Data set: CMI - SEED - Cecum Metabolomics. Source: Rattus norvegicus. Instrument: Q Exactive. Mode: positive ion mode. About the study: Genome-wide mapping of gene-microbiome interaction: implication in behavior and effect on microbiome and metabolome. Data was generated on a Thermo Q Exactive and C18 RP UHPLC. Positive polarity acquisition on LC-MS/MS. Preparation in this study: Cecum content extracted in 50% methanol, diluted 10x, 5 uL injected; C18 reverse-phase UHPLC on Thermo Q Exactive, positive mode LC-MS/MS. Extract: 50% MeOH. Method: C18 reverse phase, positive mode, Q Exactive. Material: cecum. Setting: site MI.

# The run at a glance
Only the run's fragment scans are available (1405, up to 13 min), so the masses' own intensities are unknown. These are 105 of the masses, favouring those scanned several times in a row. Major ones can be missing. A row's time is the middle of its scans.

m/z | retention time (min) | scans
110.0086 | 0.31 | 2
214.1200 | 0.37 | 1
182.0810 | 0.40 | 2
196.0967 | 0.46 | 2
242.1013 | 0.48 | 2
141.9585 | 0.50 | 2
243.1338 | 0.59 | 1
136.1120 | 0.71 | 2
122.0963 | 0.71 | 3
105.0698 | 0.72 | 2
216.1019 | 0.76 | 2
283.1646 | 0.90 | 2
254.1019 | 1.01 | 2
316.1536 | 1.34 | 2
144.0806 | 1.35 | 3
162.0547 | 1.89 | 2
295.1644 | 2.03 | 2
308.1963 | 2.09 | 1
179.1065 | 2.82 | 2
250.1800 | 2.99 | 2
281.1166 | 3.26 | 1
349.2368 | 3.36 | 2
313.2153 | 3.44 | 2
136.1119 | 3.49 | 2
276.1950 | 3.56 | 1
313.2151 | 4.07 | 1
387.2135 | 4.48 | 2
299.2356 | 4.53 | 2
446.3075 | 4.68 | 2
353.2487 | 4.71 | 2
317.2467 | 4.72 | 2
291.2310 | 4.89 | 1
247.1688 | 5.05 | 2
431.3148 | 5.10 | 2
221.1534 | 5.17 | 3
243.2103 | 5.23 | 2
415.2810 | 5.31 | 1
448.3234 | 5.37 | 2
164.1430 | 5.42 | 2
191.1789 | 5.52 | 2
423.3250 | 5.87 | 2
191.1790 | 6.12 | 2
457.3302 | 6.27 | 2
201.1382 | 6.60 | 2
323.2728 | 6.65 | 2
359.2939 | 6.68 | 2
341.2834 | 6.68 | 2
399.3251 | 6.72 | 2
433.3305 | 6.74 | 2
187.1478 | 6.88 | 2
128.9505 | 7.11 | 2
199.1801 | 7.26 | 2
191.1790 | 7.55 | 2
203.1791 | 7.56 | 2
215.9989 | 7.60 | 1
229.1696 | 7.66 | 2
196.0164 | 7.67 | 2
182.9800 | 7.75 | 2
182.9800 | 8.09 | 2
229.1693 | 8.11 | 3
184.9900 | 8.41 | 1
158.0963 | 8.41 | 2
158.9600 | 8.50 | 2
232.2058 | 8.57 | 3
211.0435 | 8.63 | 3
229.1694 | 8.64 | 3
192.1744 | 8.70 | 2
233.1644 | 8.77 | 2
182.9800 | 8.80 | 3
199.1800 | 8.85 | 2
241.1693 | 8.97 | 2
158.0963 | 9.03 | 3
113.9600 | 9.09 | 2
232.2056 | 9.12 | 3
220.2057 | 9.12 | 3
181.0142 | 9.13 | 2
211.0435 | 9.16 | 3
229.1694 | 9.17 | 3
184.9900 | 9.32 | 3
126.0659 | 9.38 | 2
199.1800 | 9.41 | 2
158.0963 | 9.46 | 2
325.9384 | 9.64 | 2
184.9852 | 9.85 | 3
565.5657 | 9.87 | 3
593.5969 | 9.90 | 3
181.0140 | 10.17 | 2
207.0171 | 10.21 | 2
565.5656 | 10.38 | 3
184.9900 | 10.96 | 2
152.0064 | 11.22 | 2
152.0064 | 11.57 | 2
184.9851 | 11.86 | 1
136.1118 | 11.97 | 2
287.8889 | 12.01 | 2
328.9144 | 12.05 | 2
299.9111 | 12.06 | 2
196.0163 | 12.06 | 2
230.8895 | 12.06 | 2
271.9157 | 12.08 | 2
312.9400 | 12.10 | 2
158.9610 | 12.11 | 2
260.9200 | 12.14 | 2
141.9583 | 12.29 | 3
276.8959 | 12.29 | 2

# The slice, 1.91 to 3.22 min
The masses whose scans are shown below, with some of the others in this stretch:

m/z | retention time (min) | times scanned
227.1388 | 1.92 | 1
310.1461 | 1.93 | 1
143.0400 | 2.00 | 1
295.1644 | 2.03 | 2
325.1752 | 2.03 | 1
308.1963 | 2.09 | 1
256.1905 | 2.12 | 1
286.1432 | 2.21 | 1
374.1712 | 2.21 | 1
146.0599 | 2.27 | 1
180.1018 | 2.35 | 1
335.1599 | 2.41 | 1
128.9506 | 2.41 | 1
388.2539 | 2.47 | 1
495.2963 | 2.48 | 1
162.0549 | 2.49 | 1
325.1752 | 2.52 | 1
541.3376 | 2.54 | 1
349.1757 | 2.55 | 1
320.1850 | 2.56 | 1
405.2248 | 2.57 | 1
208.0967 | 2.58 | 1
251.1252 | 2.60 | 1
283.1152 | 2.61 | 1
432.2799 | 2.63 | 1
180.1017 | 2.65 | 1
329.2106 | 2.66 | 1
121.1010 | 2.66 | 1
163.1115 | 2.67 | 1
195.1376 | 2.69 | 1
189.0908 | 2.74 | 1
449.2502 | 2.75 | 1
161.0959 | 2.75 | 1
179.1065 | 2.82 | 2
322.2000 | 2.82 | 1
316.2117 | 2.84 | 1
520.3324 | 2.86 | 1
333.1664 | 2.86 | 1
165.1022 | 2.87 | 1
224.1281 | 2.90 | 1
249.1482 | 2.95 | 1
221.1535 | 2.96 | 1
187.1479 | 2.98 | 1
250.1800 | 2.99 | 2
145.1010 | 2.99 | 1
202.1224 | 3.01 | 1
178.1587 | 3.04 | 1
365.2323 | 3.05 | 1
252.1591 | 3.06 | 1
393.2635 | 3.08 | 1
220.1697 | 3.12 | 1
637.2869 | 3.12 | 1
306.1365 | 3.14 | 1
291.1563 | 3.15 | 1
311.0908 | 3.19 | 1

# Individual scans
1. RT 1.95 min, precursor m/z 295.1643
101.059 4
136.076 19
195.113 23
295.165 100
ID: Composition C15H23N2O4+; not identified further. Confidence 0.99.
Fragment ions:
  295.165 = C15H23N2O4+ (precursor)
  195.113 = C10H15N2O2+ (loss of C5H8O2)
  136.076 = C8H10NO+ (loss of C7H13NO3)
  101.059 = C5H9O2+ (loss of C10H14N2O2)

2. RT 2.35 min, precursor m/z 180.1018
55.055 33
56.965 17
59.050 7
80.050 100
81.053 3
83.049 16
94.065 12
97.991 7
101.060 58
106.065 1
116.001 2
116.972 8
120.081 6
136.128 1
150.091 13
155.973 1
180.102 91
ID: Composition C10H14NO2+; not identified further. Confidence 1.00.
Possible structures for C10H14NO2 [M]+ (probability):
  carboxybutylpyridinium, O=C(O)CCCC[n+]1ccccc1 (0.29)
  none of these (0.71)
Fragment ions:
  180.102 = C10H14NO2+ (precursor)
  150.091 = C9H12NO+ (loss of CH2O)
  120.081 = C8H10N+ (loss of C2H4O2)
  101.060 = C5H9O2+ (loss of C5H5N)
  94.065 = C6H8N+ (loss of C4H6O2)
  83.049 = C5H7O+ (loss of C5H7NO)
  80.050 = C5H6N+ (loss of C5H8O2)
  59.050 = C3H7O+ (loss of C7H7NO)
  55.055 = C4H7+ (loss of C6H7NO2)

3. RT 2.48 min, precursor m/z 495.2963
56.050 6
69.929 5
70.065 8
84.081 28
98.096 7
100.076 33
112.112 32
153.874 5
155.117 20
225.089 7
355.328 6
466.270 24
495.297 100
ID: C28H39N4O4+; most likely C28H38N4O4 as [M+H]+. No structure assigned. Confidence 0.90.
Possible structures for C28H38N4O4 [M+H]+ (probability):
  O=C1CC2NCCCNCCCCN(CCCN1)C(=O)CCc1ccc(O)c(c1)Oc1ccc2cc1 (in silico) (0.13)
  O=C1CC(c2ccc(O)cc2)NCCCNCCCCN(C(=O)C=Cc2ccc(O)cc2)CCCN1 (0.03)
  none of these (0.84)
Fragment ions:
  495.297 = C28H39N4O4+ (precursor)
  466.270 = C27H36N3O4+ (loss of CH3N)
  225.089 = C13H11N3O+•
  155.117 = C8H15N2O+
  112.112 = C7H14N+
  100.076 = C5H10NO+
  98.096 = C6H12N+
  84.081 = C5H10N+
  70.065 = C4H8N+
  56.050 = C3H6N+

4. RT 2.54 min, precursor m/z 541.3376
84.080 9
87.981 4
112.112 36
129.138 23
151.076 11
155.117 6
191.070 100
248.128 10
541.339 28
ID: Tentative composition C30H45N4O5+. A better scan would help confirm this. Confidence 0.89.
Fragment ions:
  541.339 = C30H45N4O5+ (precursor)
  248.128 = C14H18NO3+
  191.070 = C11H11O3+
  155.117 = C8H15N2O+
  151.076 = C9H11O2+
  129.138 = C7H17N2+
  112.112 = C7H14N+
  84.080 = C5H10N+

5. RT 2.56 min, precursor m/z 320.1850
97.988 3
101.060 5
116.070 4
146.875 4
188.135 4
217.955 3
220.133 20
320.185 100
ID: C18H26NO4+; most likely C18H25NO4 as [M+H]+. No structure assigned. Confidence 0.75.
Fragment ions:
  320.185 = C18H26NO4+ (precursor)
  220.133 = C13H18NO2+ (loss of C5H8O2)
  116.070 = C5H10NO2+
  101.060 = C5H9O2+
  97.988 = C3NO3+

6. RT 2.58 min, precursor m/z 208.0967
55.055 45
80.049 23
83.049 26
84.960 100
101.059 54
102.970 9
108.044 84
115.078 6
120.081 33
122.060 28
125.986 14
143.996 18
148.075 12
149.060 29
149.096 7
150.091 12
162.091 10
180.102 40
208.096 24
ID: Composition C11H14NO3+; not identified further. A better scan would help confirm this. Confidence 0.94.
Possible structures (probability):
  5-[2-formyl-5-(hydroxymethyl)pyrrol-1-yl]pentanoic acid, O=Cc1ccc(CO)n1CCCCC(=O)O as [M+H-H2O]+ (in silico) (0.05)
  CC(C)C1C(=O)OCc2ccc(C=O)n21 as [M+H]+ (0.05)
  CC(CC(=O)O)Cn1c(C=O)ccc1CO as [M+H-H2O]+ (in silico) (0.03)
  none of these (0.87)
Fragment ions:
  208.096 = C11H14NO3+ (precursor)
  180.102 = C10H14NO2+ (loss of CO)
  162.091 = C10H12NO+ (loss of CH2O2)
  150.091 = C9H12NO+ (loss of C2H2O2)
  149.096 = C10H13O+ (loss of CHNO2)
  149.060 = C9H9O2+ (loss of C2H5NO)
  148.075 = C9H10NO+ (loss of C2H4O2)
  122.060 = C7H8NO+ (loss of C4H6O2)
  120.081 = C8H10N+ (loss of C3H4O3)
  108.044 = C6H6NO+ (loss of C5H8O2)
  101.059 = C5H9O2+ (loss of C6H5NO)
  83.049 = C5H7O+ (loss of C6H7NO2)
  80.049 = C5H6N+ (loss of C6H8O3)
  55.055 = C4H7+ (loss of C7H7NO3)

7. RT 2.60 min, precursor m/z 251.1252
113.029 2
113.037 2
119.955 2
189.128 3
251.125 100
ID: Tentative composition C12H20NaO4+.

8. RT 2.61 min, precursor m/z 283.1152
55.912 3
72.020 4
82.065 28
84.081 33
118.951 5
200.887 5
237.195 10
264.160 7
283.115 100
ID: By mass alone: 84.081 C5H10N+, 82.065 C5H8N+. Formula: undetermined. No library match.

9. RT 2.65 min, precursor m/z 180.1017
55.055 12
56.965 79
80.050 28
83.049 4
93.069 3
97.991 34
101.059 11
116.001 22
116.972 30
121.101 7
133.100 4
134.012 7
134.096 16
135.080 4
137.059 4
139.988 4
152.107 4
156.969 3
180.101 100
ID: Tentative composition C10H14NO2+.

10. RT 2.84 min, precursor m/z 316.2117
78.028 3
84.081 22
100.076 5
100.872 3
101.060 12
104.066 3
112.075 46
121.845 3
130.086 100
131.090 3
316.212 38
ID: C16H30NO5+; most likely C16H29NO5 as [M+H]+. No structure assigned. Confidence 0.73.
Fragment ions:
  316.212 = C16H30NO5+ (precursor)
  130.086 = C6H12NO2+ (loss of C10H18O3)
  112.075 = C6H10NO+
  101.060 = C5H9O2+
  100.076 = C5H10NO+
  84.081 = C5H10N+

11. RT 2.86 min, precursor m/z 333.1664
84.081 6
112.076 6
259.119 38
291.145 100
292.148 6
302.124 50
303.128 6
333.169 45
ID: Neutral losses: CH5N to 302.124. By mass alone: 112.076 C6H10NO+, 84.081 C5H10N+. Formula: undetermined. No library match.

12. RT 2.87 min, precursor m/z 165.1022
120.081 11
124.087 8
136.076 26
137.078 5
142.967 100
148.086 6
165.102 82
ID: Tentative composition C9H13N2O+.

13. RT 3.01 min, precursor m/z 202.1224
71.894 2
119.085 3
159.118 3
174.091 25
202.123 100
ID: C13H16NO+; most likely C13H15NO as [M+H]+. No structure assigned. Confidence 0.88.
Fragment ions:
  202.123 = C13H16NO+ (precursor)
  174.091 = C11H12NO+ (loss of C2H4)
  119.085 = C9H11+ (loss of C4H5NO)

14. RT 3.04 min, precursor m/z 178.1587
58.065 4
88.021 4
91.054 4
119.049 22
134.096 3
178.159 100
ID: Tentative composition C12H20N+.

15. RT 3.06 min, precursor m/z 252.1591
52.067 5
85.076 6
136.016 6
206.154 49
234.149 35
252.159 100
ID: Composition C14H22NO3+; not identified further. Confidence 0.98.
Possible structures for C14H21NO3 [M+H]+ (probability):
  3-(acetamidomethyl)adamantane-1-carboxylic acid, CC(=O)NCC12CC3CC(C1)CC(C(=O)O)(C3)C2 (0.05)
  8-(5-hydroxy-6-methyl-2-pyridinyl)octanoic acid, Cc1nc(CCCCCCCC(=O)O)ccc1O (0.05)
  CC(C)(C)c1cc(N)cc(C(C)(C)C(=O)O)c1O (in silico) (0.03)
  none of these (0.87)
Fragment ions:
  252.159 = C14H22NO3+ (precursor)
  234.149 = C14H20NO2+ (loss of H2O)
  206.154 = C13H20NO+ (loss of CH2O2)
  136.016 = C7H4O3+•

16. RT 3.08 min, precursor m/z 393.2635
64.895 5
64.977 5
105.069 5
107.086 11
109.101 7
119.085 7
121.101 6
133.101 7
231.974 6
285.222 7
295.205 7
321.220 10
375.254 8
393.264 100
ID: Tentative composition C23H37O5+. Confidence 0.82.
Possible structures for C23H36O5 [M+H]+ (probability):
  CC1=C2C(C)C(=O)C3(C)C(O)CC4OCC4(C)C3C(C)C(O)(CC1O)C2(C)C (0.19)
  CC1=C2C(O)C(=O)C3(C)C(C)CC4OCC4(C)C3C(C)C(O)(CC1O)C2(C)C (0.10)
  CC1=C2C(O)C(=O)C3(C)C(O)CC4OCC4(C)C3C(C)C(O)(CC1C)C2(C)C (0.05)
  none of these (0.66)
Fragment ions:
  393.264 = C23H37O5+ (precursor)
  321.220 = C23H29O+
  295.205 = C21H27O+
  285.222 = C20H29O+ (loss of C3H8O4)
  133.101 = C10H13+
  121.101 = C9H13+
  119.085 = C9H11+
  109.101 = C8H13+
  107.086 = C8H11+
  105.069 = C8H9+

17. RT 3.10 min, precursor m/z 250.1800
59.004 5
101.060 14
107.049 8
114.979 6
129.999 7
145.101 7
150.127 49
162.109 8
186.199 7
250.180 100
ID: Composition C15H24NO2+; not identified further. Confidence 0.95.
Fragment ions:
  250.180 = C15H24NO2+ (precursor)
  150.127 = C10H16N+ (loss of C5H8O2)
  145.101 = C11H13+ (loss of C4H11NO2)
  107.049 = C7H7O+ (loss of C8H17NO)
  101.060 = C5H9O2+ (loss of C10H15N)

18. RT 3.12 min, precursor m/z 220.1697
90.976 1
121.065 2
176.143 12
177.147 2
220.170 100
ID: Tentative composition C14H22NO+. Confidence 0.50.
Fragment ions:
  220.170 = C14H22NO+ (precursor)
  176.143 = C12H18N+ (loss of C2H4O)
  121.065 = C8H9O+ (loss of C6H13N)

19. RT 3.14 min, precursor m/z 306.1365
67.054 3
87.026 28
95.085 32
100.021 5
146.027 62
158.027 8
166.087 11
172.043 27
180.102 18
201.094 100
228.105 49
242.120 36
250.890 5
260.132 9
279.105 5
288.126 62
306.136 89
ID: C13H24NO5S+; most likely C13H23NO5S as [M+H]+. No structure assigned. Confidence 0.99.
Fragment ions:
  306.136 = C13H24NO5S+ (precursor)
  288.126 = C13H22NO4S+ (loss of H2O)
  260.132 = C12H22NO3S+ (loss of CH2O2)
  242.120 = C12H20NO2S+ (loss of CH2O2 + H2O)
  228.105 = C11H18NO2S+ (loss of C2H6O3)
  201.094 = C10H17O2S+ (loss of C3H7NO3)
  180.102 = C10H14NO2+
  172.043 = C7H10NO2S+ (loss of C6H14O3)
  166.087 = C9H12NO2+
  158.027 = C6H8NO2S+ (loss of C7H16O3)
  146.027 = C5H8NO2S+ (loss of C8H16O3)
  100.021 = C4H6NS+
  95.085 = C7H11+
  87.026 = C4H7S+

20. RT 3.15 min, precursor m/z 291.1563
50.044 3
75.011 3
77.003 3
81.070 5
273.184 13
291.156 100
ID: Tentative composition C15H24NaO4+. A better scan would help confirm this.

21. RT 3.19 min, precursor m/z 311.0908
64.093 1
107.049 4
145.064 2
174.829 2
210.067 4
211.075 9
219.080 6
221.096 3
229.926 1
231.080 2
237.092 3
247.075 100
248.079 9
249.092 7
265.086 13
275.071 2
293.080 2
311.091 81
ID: C18H15O5+; most likely C18H14O5 as [M+H]+. No structure assigned. Confidence 0.97.
Fragment ions:
  311.091 = C18H15O5+ (precursor)
  265.086 = C17H13O3+ (loss of CH2O2)
  247.075 = C17H11O2+ (loss of CH2O2 + H2O)
  219.080 = C16H11O+ (loss of C2H4O4)
  211.075 = C14H11O2+ (loss of C4H4O3)

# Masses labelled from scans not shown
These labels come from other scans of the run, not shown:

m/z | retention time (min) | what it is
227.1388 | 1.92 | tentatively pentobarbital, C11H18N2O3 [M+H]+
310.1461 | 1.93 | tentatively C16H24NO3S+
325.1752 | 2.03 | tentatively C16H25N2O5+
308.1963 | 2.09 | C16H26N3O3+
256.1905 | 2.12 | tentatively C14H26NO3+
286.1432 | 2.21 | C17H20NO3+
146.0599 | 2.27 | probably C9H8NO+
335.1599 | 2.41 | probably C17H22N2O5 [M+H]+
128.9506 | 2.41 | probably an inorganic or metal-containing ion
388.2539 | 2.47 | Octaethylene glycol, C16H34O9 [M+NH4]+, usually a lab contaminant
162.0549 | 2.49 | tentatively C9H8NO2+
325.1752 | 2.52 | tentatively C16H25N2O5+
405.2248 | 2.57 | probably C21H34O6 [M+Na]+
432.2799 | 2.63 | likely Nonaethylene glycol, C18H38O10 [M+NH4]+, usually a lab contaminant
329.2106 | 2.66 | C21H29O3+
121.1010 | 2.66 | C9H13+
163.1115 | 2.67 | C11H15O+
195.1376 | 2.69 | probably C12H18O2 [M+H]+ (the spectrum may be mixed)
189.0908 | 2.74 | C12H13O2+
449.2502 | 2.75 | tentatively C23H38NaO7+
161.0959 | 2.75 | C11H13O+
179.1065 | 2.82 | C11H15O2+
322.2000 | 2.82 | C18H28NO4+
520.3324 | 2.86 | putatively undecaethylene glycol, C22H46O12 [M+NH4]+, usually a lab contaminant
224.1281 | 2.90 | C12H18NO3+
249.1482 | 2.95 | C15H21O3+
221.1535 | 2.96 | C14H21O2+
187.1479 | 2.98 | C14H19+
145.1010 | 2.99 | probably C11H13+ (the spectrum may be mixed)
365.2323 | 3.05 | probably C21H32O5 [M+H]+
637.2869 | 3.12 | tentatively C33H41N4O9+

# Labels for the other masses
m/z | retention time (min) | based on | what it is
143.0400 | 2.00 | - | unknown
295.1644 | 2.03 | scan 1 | C15H23N2O4+
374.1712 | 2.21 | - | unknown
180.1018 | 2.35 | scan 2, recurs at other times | C10H14NO2+ (perhaps background, or a peak's tail)
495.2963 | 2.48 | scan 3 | probably C28H38N4O4 [M+H]+
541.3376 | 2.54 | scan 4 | tentatively C30H45N4O5+
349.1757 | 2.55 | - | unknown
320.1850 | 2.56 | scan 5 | probably C18H25NO4 [M+H]+
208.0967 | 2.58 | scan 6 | probably C11H14NO3+
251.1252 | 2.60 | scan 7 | tentatively C12H20NaO4+
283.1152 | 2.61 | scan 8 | unknown
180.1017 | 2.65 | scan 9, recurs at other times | tentatively C10H14NO2+ (perhaps background, or a peak's tail)
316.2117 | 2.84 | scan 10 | probably C16H29NO5 [M+H]+
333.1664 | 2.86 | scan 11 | unknown
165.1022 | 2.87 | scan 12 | tentatively C9H13N2O+
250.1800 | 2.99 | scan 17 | C15H24NO2+
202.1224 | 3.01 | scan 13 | probably C13H15NO [M+H]+
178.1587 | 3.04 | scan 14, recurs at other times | tentatively C12H20N+ (perhaps background, or a peak's tail)
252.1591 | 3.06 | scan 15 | C14H22NO3+
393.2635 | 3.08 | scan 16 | tentatively C23H37O5+
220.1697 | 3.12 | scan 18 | tentatively C14H22NO+
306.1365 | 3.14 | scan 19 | probably C13H23NO5S [M+H]+
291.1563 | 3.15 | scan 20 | tentatively C15H24NaO4+
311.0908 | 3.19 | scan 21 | probably C18H14O5 [M+H]+